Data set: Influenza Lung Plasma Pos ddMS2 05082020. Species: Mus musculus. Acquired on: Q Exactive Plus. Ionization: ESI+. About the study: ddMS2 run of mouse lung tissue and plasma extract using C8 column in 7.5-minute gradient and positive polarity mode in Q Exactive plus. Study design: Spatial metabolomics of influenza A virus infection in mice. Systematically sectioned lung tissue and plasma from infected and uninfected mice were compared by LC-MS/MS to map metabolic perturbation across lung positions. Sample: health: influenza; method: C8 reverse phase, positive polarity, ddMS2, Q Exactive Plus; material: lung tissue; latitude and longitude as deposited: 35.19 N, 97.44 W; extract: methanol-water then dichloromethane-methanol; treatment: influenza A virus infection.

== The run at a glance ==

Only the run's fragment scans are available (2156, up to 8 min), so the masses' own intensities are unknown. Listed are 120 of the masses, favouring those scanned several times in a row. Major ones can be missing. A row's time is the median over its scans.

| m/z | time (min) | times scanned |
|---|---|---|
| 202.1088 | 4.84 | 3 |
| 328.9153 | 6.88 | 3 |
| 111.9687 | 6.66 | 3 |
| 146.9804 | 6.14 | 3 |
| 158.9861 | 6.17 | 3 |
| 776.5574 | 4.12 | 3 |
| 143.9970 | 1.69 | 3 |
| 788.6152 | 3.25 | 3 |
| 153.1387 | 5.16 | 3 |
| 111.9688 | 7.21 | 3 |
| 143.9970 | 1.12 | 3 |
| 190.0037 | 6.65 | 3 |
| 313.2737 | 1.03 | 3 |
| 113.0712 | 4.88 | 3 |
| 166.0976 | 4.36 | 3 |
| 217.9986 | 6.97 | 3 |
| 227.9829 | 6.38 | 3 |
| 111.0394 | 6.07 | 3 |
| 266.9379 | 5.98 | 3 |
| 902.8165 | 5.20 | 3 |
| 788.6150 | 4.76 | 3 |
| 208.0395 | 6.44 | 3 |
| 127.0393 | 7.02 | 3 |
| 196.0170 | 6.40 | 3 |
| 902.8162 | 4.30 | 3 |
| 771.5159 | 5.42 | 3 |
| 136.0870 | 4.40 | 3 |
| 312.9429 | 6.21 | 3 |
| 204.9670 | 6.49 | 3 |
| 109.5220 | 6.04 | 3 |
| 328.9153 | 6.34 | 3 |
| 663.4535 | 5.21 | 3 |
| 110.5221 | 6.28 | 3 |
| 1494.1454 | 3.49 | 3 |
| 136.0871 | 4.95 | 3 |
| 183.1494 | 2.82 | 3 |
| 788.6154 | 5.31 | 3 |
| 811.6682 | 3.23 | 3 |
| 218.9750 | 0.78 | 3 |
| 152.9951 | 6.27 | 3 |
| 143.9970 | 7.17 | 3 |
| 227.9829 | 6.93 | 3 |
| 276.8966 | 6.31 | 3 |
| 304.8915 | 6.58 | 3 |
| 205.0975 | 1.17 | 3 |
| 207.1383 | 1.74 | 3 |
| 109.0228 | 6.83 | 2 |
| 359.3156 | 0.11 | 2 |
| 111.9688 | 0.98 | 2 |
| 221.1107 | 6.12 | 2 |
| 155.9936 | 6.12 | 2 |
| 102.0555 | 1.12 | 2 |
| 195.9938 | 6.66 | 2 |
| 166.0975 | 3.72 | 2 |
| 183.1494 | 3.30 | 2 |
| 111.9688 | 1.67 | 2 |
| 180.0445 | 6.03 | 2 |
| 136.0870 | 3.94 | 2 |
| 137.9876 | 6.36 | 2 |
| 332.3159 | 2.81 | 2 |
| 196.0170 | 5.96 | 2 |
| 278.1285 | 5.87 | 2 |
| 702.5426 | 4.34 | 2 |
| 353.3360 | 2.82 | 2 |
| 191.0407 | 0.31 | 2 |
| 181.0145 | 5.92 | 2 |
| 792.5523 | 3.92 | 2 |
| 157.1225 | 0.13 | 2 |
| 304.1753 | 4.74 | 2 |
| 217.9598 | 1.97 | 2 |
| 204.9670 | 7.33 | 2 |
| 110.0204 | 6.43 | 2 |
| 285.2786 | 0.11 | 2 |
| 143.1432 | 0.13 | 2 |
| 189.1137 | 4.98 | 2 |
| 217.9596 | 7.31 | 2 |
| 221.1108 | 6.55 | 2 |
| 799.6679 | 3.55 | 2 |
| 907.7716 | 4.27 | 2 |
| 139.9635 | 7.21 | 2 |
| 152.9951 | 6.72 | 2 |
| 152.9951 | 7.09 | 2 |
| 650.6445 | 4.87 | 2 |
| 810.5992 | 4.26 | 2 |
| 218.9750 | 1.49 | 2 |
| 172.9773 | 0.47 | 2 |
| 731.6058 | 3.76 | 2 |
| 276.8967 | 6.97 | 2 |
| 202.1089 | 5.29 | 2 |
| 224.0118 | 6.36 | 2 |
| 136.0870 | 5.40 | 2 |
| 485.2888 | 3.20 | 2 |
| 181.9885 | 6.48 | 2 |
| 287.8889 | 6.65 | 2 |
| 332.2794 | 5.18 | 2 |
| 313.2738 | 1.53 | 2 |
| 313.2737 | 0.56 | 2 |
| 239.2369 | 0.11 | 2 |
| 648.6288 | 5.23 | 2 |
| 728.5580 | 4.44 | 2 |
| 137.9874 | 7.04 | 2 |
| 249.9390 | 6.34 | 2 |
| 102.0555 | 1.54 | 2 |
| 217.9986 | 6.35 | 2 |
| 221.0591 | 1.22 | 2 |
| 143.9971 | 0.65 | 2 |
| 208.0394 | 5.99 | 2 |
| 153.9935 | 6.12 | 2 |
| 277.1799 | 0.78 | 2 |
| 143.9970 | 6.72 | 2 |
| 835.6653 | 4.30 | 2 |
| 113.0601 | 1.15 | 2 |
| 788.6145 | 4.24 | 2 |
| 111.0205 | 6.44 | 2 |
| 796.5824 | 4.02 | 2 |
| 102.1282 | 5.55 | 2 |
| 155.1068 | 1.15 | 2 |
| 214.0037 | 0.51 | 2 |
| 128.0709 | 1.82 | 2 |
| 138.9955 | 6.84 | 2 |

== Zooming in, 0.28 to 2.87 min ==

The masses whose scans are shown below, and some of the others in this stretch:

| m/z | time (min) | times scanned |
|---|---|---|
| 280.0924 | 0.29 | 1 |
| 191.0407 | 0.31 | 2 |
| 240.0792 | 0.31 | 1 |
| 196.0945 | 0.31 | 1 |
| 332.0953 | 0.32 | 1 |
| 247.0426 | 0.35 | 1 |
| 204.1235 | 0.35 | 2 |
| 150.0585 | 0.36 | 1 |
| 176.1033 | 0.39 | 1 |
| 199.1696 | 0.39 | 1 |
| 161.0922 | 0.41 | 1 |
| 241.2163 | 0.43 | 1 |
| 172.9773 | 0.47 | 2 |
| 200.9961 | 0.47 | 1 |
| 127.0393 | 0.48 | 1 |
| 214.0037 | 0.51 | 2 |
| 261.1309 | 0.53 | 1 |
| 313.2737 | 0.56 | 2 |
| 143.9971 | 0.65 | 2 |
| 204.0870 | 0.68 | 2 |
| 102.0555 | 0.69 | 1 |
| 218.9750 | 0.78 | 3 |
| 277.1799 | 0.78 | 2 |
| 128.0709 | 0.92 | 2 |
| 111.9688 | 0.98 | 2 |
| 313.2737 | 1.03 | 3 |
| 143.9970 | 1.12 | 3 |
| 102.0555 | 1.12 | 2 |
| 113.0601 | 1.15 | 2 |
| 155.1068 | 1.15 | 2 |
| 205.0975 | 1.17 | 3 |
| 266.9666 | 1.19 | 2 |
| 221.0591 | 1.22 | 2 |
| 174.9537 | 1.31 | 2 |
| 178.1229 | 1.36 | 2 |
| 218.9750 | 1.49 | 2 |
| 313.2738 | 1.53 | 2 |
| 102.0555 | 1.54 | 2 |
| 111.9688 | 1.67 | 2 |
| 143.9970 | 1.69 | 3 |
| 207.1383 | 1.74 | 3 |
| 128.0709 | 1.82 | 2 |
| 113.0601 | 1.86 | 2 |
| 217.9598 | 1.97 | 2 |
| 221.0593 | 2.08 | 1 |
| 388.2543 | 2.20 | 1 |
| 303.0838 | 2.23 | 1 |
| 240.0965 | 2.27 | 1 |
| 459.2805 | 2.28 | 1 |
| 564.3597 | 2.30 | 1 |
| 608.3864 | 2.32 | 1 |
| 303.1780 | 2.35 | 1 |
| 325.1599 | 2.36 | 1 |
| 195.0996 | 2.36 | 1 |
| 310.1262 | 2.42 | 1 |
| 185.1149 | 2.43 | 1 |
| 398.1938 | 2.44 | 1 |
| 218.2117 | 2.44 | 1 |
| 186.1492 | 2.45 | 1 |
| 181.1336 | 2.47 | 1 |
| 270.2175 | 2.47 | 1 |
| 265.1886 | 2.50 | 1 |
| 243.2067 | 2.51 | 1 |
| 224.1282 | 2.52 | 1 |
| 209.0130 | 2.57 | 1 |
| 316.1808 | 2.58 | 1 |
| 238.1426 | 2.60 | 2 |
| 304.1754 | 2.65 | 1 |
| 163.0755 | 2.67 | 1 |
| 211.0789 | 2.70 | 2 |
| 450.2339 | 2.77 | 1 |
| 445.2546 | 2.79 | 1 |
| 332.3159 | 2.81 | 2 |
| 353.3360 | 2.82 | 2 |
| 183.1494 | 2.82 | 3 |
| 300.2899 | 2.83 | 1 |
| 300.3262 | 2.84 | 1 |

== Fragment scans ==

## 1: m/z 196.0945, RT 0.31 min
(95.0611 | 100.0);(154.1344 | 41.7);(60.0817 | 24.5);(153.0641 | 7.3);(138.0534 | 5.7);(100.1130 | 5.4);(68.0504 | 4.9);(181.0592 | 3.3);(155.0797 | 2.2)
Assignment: By mass alone: 100.1130 C6H14N+, 60.0817 C3H10N+.

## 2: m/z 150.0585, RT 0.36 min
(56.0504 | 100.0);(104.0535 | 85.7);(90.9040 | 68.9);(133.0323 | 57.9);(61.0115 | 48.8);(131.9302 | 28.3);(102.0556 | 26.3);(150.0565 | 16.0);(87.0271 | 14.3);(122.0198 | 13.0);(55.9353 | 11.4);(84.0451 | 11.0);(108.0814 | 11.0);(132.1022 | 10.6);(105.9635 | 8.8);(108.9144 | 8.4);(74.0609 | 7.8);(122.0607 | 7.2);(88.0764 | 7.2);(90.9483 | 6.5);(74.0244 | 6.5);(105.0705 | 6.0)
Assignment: Likely Methionine, CSCCC(N)C(=O)O (C5H11NO2S, [M+H]+). Estimated probability 0.83.
Fragment ions:
133.0323 C5H9O2S+
104.0535 C4H10NS+
102.0556 C4H8NO2+
88.0764 C4H10NO+
87.0271 C4H7S+
84.0451 C4H6NO+
74.0609 C3H8NO+
74.0244 C2H4NO2+
61.0115 C2H5S+
56.0504 C3H6N+
Chance of each structure for C5H11NO2S [M+H]+:
Methionine, CSCCC(N)C(=O)O: 0.83
something else: 0.17

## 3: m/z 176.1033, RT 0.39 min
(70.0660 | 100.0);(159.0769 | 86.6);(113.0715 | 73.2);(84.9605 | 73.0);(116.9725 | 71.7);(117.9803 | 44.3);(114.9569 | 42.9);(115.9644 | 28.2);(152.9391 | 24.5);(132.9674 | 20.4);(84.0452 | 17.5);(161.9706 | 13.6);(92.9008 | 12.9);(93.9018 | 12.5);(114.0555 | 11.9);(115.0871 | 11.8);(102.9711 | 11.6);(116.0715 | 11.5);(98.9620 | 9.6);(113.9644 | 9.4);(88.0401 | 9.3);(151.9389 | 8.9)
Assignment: [M+H]+ of C6H13N3O3; best candidate, uncertain: Citrulline, NC(=O)NCCCC(N)C(=O)O. Some main peaks are unassigned, so the spectrum may be mixed.

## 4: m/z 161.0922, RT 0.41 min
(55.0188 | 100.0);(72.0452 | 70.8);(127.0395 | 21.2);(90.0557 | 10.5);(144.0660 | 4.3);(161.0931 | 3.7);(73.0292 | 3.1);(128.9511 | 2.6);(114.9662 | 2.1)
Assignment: C6H13N2O3+; most likely C6H9NO3 as [M+NH4]+. No structure assigned. Estimated probability 0.93. Class: Carboxylic acids and derivatives.
Fragment ions:
161.0931 precursor
144.0660 C6H10NO3+
90.0557 C3H8NO2+
72.0452 C3H6NO+
55.0188 C3H3O+
Chance of each structure for C6H9NO3 [M+NH4]+:
(3-amino-3-oxopropyl) prop-2-enoate, C=CC(=O)OCCC(N)=O: 0.45
(1-amino-1-oxopropan-2-yl) prop-2-enoate, C=CC(=O)OC(C)C(N)=O: 0.18
something else: 0.37

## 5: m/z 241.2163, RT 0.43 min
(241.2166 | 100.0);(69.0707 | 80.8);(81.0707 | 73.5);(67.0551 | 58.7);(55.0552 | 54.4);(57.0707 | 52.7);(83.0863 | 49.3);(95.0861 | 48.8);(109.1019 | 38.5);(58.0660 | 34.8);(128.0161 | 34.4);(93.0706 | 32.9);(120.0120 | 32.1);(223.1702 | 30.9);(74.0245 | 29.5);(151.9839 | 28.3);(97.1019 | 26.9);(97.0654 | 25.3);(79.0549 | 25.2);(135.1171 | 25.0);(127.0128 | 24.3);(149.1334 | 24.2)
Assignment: Composition C15H29O2+; not identified further. Estimated probability 1.00.
Fragment ions:
241.2166 precursor
109.1019 C8H13+
97.1019 C7H13+
97.0654 C6H9O+
95.0861 C7H11+
93.0706 C7H9+
83.0863 C6H11+
81.0707 C6H9+
79.0549 C6H7+
69.0707 C5H9+
67.0551 C5H7+
57.0707 C4H9+
55.0552 C4H7+

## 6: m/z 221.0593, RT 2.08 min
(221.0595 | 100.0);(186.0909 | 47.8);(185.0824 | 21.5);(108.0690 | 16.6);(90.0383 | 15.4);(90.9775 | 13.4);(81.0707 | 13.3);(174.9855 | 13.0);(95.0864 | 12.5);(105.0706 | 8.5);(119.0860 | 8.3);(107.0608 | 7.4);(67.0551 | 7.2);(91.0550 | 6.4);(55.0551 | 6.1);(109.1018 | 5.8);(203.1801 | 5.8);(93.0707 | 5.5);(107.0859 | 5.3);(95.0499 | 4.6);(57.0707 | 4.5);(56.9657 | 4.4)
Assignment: Ion formula probably C10H10ClN4+. This spectrum alone may not be enough to confirm it. Estimated probability 0.77.
Fragment ions:
221.0595 precursor
186.0909 C10H10N4+•
185.0824 C10H9N4+
108.0690 C6H8N2+•
107.0608 C6H7N2+
105.0706 C8H9+
93.0707 C7H9+
91.0550 C7H7+
81.0707 C6H9+
67.0551 C5H7+
55.0551 C4H7+
Chance of each structure for C10H9ClN4 [M+H]+:
4-N-(6-chloropyridazin-3-yl)benzene-1,4-diamine, Nc1ccc(Nc2ccc(Cl)nn2)cc1: 0.05
Nc1ccc(Nc2nccc(Cl)n2)cc1 (in silico): 0.04
4-N-(5-chloropyrimidin-2-yl)benzene-1,4-diamine, Nc1ccc(Nc2ncc(Cl)cn2)cc1: 0.04
something else: 0.87

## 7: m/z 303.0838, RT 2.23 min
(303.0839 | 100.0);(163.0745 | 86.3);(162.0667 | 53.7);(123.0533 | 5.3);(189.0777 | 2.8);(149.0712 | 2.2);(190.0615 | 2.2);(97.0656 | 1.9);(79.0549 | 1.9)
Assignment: Formula candidates: C14H16NaO6+ 0.32. Mass differences fit C2H8NO4P to 162.0667.

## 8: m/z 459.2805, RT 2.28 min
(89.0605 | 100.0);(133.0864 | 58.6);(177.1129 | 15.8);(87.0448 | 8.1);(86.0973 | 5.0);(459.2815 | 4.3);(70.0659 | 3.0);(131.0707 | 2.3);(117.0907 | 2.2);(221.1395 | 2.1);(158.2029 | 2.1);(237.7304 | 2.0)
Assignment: [M+H]+ of C20H42O11: decaethylene glycol, OCCOCCOCCOCCOCCOCCOCCOCCOCCOCCO. Estimated probability 0.91.
Fragment ions:
459.2815 precursor
177.1129 C8H17O4+ (piece *CCOCCOCCOCCO)
133.0864 C6H13O3+ (piece *CCOCCOCCO)
89.0605 C4H9O2+ (piece *CCOCCO)
87.0448 C4H7O2+
Chance of each structure for C20H42O11 [M+H]+:
decaethylene glycol, OCCOCCOCCOCCOCCOCCOCCOCCOCCOCCO: 0.91
something else: 0.09

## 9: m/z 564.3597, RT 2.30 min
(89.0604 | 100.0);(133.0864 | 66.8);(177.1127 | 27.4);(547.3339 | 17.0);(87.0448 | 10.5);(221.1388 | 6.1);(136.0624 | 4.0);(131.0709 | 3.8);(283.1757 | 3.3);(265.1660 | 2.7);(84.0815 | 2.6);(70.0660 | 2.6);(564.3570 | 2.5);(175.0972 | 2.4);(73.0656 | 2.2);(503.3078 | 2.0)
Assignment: [M+NH4]+ of dodecaethylene glycol (C24H50O13); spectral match. OCCOCCOCCOCCOCCOCCOCCOCCOCCOCCOCCOCCO.
Fragment ions:
564.3570 precursor
547.3339 C24H51O13+
265.1660 C12H25O6+ (piece *CCOCCOCCOCCOCCOCCO)
221.1388 C10H21O5+ (piece *CCOCCOCCOCCOCCO)
177.1127 C8H17O4+ (piece *CCOCCOCCOCCO)
175.0972 C8H15O4+
133.0864 C6H13O3+ (piece *CCOCCOCCO)
131.0709 C6H11O3+
89.0604 C4H9O2+ (piece *CCOCCO)
87.0448 C4H7O2+
73.0656 C4H9O+

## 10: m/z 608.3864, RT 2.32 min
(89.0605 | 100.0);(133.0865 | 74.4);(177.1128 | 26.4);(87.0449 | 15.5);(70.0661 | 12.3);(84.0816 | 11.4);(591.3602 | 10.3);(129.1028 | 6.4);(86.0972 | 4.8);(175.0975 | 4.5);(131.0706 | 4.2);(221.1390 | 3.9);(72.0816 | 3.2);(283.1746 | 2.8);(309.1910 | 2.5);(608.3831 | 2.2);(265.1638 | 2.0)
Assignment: Composition C26H58NO14+; not identified further. Estimated probability 0.99. Class: Organooxygen compounds.
Fragment ions:
608.3831 precursor
591.3602 C26H55O14+
177.1128 C8H17O4+
175.0975 C8H15O4+
133.0865 C6H13O3+
131.0706 C6H11O3+
89.0605 C4H9O2+
87.0449 C4H7O2+

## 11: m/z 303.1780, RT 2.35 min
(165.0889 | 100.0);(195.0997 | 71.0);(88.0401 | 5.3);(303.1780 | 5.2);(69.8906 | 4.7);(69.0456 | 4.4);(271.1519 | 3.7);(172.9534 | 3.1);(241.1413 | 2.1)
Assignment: [M]+ of C11H23N6O4; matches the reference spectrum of COCN(COC)c1nc(N)nc(N(COC)COC)[nH+]1.
Fragment ions:
303.1780 precursor
271.1519 C10H19N6O3+
241.1413 C9H17N6O2+

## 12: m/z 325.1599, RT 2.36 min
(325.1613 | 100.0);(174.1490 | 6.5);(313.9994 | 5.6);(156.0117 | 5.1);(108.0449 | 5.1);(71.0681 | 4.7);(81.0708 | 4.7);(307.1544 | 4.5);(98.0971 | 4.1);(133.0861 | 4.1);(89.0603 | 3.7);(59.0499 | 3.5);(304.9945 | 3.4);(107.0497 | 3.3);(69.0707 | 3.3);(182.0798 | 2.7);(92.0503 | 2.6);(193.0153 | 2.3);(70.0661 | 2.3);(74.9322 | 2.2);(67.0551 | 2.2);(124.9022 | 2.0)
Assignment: [M+Na]+ of C11H22N6O4; best candidate, uncertain: COCN(COC)c1nc(N)nc(N(COC)COC)n1. Another ion of the same compound would help confirm this. Estimated probability 0.60.
Fragment ions:
325.1613 precursor
182.0798 C7H13NNaO3+
133.0861 C6H13O3+
108.0449 C6H6NO+
107.0497 C7H7O+
98.0971 C6H12N+
92.0503 C6H6N+
89.0603 C4H9O2+
81.0708 C6H9+
70.0661 C4H8N+
69.0707 C5H9+
67.0551 C5H7+
59.0499 C3H7O+

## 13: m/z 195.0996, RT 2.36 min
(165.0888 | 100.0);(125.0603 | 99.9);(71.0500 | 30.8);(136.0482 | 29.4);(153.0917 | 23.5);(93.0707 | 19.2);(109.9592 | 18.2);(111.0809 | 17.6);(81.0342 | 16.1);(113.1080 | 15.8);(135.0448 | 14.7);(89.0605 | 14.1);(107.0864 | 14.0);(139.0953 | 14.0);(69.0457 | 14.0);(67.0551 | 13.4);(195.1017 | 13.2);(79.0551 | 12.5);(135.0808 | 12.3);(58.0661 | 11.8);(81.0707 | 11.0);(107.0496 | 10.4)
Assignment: Ion formula probably C9H16NaO3+. Another ion of the same compound would help confirm this. Estimated probability 0.73.
Fragment ions:
195.1017 precursor
165.0888 C8H14NaO2+
153.0917 C9H13O2+
135.0808 C9H11O+
125.0603 C7H9O2+
111.0809 C7H11O+
107.0864 C8H11+
107.0496 C7H7O+
93.0707 C7H9+
89.0605 C4H9O2+
81.0707 C6H9+
81.0342 C5H5O+
79.0551 C6H7+
71.0500 C4H7O+
67.0551 C5H7+

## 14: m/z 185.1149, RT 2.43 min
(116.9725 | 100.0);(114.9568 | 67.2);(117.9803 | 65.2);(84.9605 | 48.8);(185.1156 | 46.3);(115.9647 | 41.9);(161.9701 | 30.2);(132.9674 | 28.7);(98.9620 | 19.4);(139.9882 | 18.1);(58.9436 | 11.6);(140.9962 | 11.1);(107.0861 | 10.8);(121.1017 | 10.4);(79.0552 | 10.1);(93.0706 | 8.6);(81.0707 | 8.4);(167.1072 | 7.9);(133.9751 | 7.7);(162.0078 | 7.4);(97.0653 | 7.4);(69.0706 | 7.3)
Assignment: Likely inorganic or metal-containing ion. This scan alone may not settle the call. Estimated probability 0.78.

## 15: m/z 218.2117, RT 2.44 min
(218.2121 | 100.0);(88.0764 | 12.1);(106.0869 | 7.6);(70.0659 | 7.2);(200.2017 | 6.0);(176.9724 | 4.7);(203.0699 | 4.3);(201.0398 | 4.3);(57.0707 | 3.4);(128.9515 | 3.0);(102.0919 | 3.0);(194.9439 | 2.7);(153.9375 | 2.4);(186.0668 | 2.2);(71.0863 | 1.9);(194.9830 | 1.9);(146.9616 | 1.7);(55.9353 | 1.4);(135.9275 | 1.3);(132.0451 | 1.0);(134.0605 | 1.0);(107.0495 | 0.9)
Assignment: C12H28NO2+; most likely C12H27NO2 as [M+H]+. No structure assigned. Estimated probability 0.90.
Fragment ions:
218.2121 precursor
200.2017 C12H26NO+
106.0869 C4H12NO2+
102.0919 C5H12NO+
88.0764 C4H10NO+
71.0863 C5H11+
70.0659 C4H8N+
57.0707 C4H9+
Chance of each structure:
2-[2-hydroxyethyl(octyl)amino]ethanol, CCCCCCCCN(CCO)CCO as [M+H]+: 0.34
Dodecanoic acid, CCCCCCCCCCCC(=O)O as [M+NH4]+: 0.33
Methyl undecanoate, CCCCCCCCCCC(=O)OC as [M+NH4]+: 0.03
something else: 0.30

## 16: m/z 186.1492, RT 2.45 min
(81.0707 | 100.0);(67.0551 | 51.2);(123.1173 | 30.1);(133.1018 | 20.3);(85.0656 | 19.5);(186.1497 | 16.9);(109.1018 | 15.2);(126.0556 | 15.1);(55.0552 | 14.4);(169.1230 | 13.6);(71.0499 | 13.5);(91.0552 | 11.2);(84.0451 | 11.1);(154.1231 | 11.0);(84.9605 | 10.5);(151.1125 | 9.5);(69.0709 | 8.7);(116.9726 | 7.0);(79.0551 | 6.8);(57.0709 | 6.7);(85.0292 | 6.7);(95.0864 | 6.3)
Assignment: C10H20NO2+; most likely C10H19NO2 as [M+H]+. No structure assigned. Estimated probability 0.77.
Fragment ions:
186.1497 precursor
169.1230 C10H17O2+
154.1231 C9H16NO+
151.1125 C10H15O+
133.1018 C10H13+
123.1173 C9H15+
109.1018 C8H13+
95.0864 C7H11+
91.0552 C7H7+
85.0656 C5H9O+
85.0292 C4H5O2+
84.0451 C4H6NO+
81.0707 C6H9+
79.0551 C6H7+
71.0499 C4H7O+
69.0709 C5H9+
67.0551 C5H7+
57.0709 C4H9+
55.0552 C4H7+
Chance of each structure for C10H19NO2 [M+H]+:
Atagabalin, CC1CC(CN)(CC(=O)O)CC1C: 0.14
9-oxodecanamide, CC(=O)CCCCCCCC(N)=O: 0.10
10-aminodec-4-enoic acid, NCCCCCC=CCCC(=O)O: 0.05
something else: 0.71

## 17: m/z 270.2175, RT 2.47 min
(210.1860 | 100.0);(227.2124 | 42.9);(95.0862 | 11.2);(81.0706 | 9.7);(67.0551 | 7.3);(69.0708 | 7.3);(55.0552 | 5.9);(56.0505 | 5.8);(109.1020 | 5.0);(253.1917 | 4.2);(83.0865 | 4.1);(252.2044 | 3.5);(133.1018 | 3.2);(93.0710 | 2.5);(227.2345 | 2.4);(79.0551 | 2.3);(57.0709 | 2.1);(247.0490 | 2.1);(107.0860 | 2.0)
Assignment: C14H28N3O2+; most likely C14H27N3O2 as [M+H]+. No structure assigned. Estimated probability 0.86.
Fragment ions:
253.1917 C14H25N2O2+
227.2124 C13H27N2O+
210.1860 C13H24NO+
109.1020 C8H13+
95.0862 C7H11+
83.0865 C6H11+
81.0706 C6H9+
69.0708 C5H9+
67.0551 C5H7+
56.0505 C3H6N+
55.0552 C4H7+

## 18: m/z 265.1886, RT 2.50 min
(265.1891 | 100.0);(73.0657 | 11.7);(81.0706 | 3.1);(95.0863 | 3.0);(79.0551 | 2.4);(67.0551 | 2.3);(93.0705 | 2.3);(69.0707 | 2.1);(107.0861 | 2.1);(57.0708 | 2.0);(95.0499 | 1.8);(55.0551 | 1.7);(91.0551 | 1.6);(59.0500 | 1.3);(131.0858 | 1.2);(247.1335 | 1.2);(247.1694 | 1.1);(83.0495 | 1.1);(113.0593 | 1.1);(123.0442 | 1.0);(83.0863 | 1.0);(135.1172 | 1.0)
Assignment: Ion formula probably C13H26N2NaO2+. Another ion of the same compound would help confirm this. Estimated probability 0.78.
Fragment ions:
265.1891 precursor
135.1172 C10H15+
131.0858 C10H11+
123.0442 C7H7O2+
107.0861 C8H11+
95.0863 C7H11+
95.0499 C6H7O+
93.0705 C7H9+
91.0551 C7H7+
83.0863 C6H11+
83.0495 C5H7O+
81.0706 C6H9+
79.0551 C6H7+
73.0657 C4H9O+
69.0707 C5H9+
67.0551 C5H7+
59.0500 C3H7O+
57.0708 C4H9+
55.0551 C4H7+

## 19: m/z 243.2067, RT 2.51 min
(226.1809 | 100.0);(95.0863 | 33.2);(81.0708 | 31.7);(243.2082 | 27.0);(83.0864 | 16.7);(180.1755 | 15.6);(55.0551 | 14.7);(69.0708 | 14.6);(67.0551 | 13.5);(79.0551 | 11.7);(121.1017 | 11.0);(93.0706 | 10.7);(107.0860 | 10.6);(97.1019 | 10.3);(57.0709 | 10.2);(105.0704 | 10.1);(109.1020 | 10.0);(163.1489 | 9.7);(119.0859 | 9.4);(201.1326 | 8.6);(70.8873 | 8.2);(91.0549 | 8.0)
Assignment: Ion formula probably C13H27N2O2+. Estimated probability 0.79.
Fragment ions:
243.2082 precursor
226.1809 C13H24NO2+
180.1755 C12H22N+
163.1489 C12H19+
121.1017 C9H13+
119.0859 C9H11+
109.1020 C8H13+
107.0860 C8H11+
105.0704 C8H9+
97.1019 C7H13+
95.0863 C7H11+
93.0706 C7H9+
91.0549 C7H7+
83.0864 C6H11+
81.0708 C6H9+
79.0551 C6H7+
69.0708 C5H9+
67.0551 C5H7+
57.0709 C4H9+
55.0551 C4H7+

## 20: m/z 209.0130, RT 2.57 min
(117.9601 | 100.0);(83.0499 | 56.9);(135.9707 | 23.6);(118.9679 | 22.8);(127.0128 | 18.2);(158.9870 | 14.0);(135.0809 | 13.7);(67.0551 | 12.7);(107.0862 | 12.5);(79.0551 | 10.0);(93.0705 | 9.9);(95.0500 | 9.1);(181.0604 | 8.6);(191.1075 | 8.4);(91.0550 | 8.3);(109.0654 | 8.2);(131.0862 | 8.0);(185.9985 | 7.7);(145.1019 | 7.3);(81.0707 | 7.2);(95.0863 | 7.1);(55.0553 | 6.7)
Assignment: By mass alone: 83.0499 C5H7O+, 67.0551 C5H7+, 55.0553 C4H7+.

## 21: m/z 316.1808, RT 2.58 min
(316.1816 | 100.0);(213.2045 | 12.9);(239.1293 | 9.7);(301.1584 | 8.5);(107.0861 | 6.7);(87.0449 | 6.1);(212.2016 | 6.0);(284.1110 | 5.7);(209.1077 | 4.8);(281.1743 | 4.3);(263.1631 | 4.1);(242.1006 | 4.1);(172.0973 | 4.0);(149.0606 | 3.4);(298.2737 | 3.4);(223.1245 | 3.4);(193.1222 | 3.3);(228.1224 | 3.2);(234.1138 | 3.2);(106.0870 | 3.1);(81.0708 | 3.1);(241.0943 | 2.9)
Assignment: Ion formula probably C21H22N3+.

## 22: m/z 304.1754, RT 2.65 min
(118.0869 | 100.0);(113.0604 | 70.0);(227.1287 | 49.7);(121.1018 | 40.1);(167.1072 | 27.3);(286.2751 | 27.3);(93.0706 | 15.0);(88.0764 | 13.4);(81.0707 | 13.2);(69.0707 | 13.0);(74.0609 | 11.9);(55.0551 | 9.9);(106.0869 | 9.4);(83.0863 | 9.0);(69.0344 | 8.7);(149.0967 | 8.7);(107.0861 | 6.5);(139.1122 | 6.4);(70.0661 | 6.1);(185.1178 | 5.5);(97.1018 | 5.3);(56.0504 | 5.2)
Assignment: Composition C14H26NO6+; not identified further. Estimated probability 0.99.
Fragment ions:
227.1287 C12H19O4+
185.1178 C10H17O3+
167.1072 C10H15O2+
149.0967 C10H13O+
139.1122 C9H15O+
121.1018 C9H13+
113.0604 C6H9O2+
107.0861 C8H11+
97.1018 C7H13+
93.0706 C7H9+
83.0863 C6H11+
81.0707 C6H9+
69.0707 C5H9+
69.0344 C4H5O+
55.0551 C4H7+

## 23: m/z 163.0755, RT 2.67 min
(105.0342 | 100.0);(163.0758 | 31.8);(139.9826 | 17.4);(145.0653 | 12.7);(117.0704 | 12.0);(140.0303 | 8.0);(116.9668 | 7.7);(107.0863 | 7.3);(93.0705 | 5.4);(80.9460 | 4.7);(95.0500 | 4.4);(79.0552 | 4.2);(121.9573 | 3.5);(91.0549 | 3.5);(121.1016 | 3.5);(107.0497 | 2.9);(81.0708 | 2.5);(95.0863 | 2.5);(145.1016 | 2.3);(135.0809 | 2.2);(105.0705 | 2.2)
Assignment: Composition C10H11O2+; not identified further. Estimated probability 1.00.
Fragment ions:
163.0758 precursor
145.0653 C10H9O+
117.0704 C9H9+
107.0863 C8H11+
105.0342 C7H5O+
95.0500 C6H7O+
93.0705 C7H9+
79.0552 C6H7+

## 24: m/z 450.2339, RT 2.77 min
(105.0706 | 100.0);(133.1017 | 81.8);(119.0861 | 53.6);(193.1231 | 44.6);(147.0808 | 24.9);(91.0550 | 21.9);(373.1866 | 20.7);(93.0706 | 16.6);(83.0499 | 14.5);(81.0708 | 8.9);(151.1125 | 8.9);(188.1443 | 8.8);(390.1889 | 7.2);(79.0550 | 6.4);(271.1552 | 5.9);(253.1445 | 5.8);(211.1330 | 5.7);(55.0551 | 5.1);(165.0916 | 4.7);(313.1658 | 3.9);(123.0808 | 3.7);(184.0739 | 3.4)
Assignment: C20H36NO10+; most likely C20H32O10 as [M+NH4]+. No structure assigned. Estimated probability 0.97.
Fragment ions:
373.1866 C18H29O8+
271.1552 C14H23O5+
253.1445 C14H21O4+
193.1231 C12H17O2+
188.1443 C13H18N+
165.0916 C10H13O2+
151.1125 C10H15O+
147.0808 C10H11O+
133.1017 C10H13+
119.0861 C9H11+
105.0706 C8H9+
93.0706 C7H9+
91.0550 C7H7+
83.0499 C5H7O+
81.0708 C6H9+
79.0550 C6H7+
55.0551 C4H7+

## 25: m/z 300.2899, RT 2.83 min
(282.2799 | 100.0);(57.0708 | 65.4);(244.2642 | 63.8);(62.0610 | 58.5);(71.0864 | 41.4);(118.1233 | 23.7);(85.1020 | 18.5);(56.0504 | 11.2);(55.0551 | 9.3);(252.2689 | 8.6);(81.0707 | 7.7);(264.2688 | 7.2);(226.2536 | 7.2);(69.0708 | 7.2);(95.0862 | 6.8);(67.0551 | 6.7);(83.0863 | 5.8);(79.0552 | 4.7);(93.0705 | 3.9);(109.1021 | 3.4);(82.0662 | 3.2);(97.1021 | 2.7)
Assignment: [M+H]+ of NAE 16:0, C18H37NO2 (rule-based lipid annotation).
Fragment ions:
282.2799 C18H36NO+
244.2642 C15H34NO+
226.2536 C15H32N+
118.1233 C6H16NO+
95.0862 C7H11+
85.1020 C6H13+
83.0863 C6H11+
81.0707 C6H9+
79.0552 C6H7+
71.0864 C5H11+
69.0708 C5H9+
67.0551 C5H7+
62.0610 C2H8NO+
57.0708 C4H9+
56.0504 C3H6N+
55.0551 C4H7+

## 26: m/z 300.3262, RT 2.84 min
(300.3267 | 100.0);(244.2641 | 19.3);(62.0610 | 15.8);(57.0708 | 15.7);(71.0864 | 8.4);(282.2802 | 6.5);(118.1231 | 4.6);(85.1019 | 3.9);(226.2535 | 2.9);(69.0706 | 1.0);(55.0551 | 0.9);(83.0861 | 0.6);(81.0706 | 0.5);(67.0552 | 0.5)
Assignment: Composition C19H42NO+; not identified further. Estimated probability 1.00.
Fragment ions:
300.3267 precursor
244.2641 C15H34NO+
226.2535 C15H32N+
118.1231 C6H16NO+
85.1019 C6H13+
71.0864 C5H11+
69.0706 C5H9+
62.0610 C2H8NO+
57.0708 C4H9+
55.0551 C4H7+

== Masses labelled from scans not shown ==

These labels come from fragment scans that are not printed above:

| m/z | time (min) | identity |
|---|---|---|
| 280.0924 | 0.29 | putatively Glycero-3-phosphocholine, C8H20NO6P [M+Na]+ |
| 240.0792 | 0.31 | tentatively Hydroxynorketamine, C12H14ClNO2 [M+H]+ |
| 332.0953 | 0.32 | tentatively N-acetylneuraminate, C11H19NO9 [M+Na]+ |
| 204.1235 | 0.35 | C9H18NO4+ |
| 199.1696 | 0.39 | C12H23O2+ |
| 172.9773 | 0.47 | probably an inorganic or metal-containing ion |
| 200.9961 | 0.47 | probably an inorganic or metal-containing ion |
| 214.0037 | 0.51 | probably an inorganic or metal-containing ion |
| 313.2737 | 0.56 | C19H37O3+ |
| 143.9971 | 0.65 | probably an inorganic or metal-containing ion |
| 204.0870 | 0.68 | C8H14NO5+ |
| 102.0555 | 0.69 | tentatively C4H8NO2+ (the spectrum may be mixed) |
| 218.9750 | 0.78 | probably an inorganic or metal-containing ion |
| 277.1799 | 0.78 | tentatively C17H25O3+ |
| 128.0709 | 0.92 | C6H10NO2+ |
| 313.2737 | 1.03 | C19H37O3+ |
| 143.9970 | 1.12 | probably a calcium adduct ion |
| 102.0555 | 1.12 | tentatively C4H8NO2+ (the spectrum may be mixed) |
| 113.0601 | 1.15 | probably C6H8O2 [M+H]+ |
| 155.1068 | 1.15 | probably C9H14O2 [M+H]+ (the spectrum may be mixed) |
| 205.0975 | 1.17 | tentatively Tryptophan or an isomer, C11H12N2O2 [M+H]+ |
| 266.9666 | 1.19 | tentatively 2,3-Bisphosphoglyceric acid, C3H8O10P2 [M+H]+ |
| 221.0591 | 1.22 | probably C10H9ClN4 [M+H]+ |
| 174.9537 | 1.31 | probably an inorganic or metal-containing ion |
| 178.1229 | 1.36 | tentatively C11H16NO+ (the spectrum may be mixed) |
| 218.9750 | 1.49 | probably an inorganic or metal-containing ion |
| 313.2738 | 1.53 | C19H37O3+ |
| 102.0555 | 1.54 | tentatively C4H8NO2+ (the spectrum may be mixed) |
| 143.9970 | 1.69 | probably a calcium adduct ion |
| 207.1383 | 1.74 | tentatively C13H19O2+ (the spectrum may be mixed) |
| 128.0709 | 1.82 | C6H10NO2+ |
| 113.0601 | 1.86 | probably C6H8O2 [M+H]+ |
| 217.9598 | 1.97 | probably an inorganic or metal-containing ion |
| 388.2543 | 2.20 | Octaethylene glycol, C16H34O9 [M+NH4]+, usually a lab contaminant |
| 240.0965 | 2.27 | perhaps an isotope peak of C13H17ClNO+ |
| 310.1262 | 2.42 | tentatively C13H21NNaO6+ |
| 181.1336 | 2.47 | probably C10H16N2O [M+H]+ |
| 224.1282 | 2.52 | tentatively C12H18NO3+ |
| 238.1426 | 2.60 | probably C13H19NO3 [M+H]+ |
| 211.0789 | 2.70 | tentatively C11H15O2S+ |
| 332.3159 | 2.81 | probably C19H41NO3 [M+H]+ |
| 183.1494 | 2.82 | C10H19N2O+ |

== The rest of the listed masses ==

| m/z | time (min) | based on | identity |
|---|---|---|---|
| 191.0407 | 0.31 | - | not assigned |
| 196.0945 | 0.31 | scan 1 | not assigned |
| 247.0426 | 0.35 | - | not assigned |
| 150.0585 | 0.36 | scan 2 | likely Methionine, C5H11NO2S [M+H]+ |
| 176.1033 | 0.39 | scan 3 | tentatively Citrulline, C6H13N3O3 [M+H]+ (the spectrum may be mixed) |
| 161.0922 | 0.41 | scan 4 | probably C6H9NO3 [M+NH4]+ |
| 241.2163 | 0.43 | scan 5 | C15H29O2+ |
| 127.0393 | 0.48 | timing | probably [M+H-NH3]+ of the molecule that gives 161.0922 (C6H9NO3) |
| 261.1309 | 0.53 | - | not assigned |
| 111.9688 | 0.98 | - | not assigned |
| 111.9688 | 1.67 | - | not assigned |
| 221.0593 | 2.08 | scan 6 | tentatively C10H10ClN4+ |
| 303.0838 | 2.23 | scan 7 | not assigned |
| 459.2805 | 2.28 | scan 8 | decaethylene glycol, C20H42O11 [M+H]+, usually a lab contaminant |
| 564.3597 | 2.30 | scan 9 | putatively dodecaethylene glycol, C24H50O13 [M+NH4]+, usually a lab contaminant |
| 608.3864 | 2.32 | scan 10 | C26H58NO14+ |
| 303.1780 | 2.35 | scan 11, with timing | putatively COCN(COC)c1nc(N)nc(N(COC)COC)[nH+]1, C11H23N6O4 [M]+, usually a lab contaminant, though it may just be [M+H]+ of the molecule that gives 325.1599 (tentatively COCN(COC)c1nc(N)nc(N(COC)COC)n1), usually a lab contaminant |
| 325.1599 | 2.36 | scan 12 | tentatively COCN(COC)c1nc(N)nc(N(COC)COC)n1, C11H22N6O4 [M+Na]+, usually a lab contaminant |
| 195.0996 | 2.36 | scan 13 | tentatively C9H16NaO3+ |
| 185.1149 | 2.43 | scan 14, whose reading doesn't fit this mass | not assigned |
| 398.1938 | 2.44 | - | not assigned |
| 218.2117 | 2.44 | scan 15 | probably C12H27NO2 [M+H]+ |
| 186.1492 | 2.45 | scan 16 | probably C10H19NO2 [M+H]+ |
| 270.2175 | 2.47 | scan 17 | probably C14H27N3O2 [M+H]+ |
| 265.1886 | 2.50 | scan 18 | tentatively C13H26N2NaO2+ |
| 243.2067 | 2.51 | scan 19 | tentatively C13H27N2O2+ |
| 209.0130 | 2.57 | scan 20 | not assigned |
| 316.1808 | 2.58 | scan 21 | tentatively C21H22N3+ |
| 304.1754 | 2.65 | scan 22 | C14H26NO6+ |
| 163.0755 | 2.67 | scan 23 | C10H11O2+ |
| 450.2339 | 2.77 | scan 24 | probably C20H32O10 [M+NH4]+ |
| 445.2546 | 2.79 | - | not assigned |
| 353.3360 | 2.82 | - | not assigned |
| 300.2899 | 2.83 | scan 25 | NAE 16:0, C18H37NO2 [M+H]+ |
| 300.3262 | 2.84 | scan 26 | C19H42NO+ |

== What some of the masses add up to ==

- At 0.41 min, 2 masses probably come from one molecule, C6H9NO3: 161.0922 [M+NH4]+ and 127.0393 [M+H-NH3]+.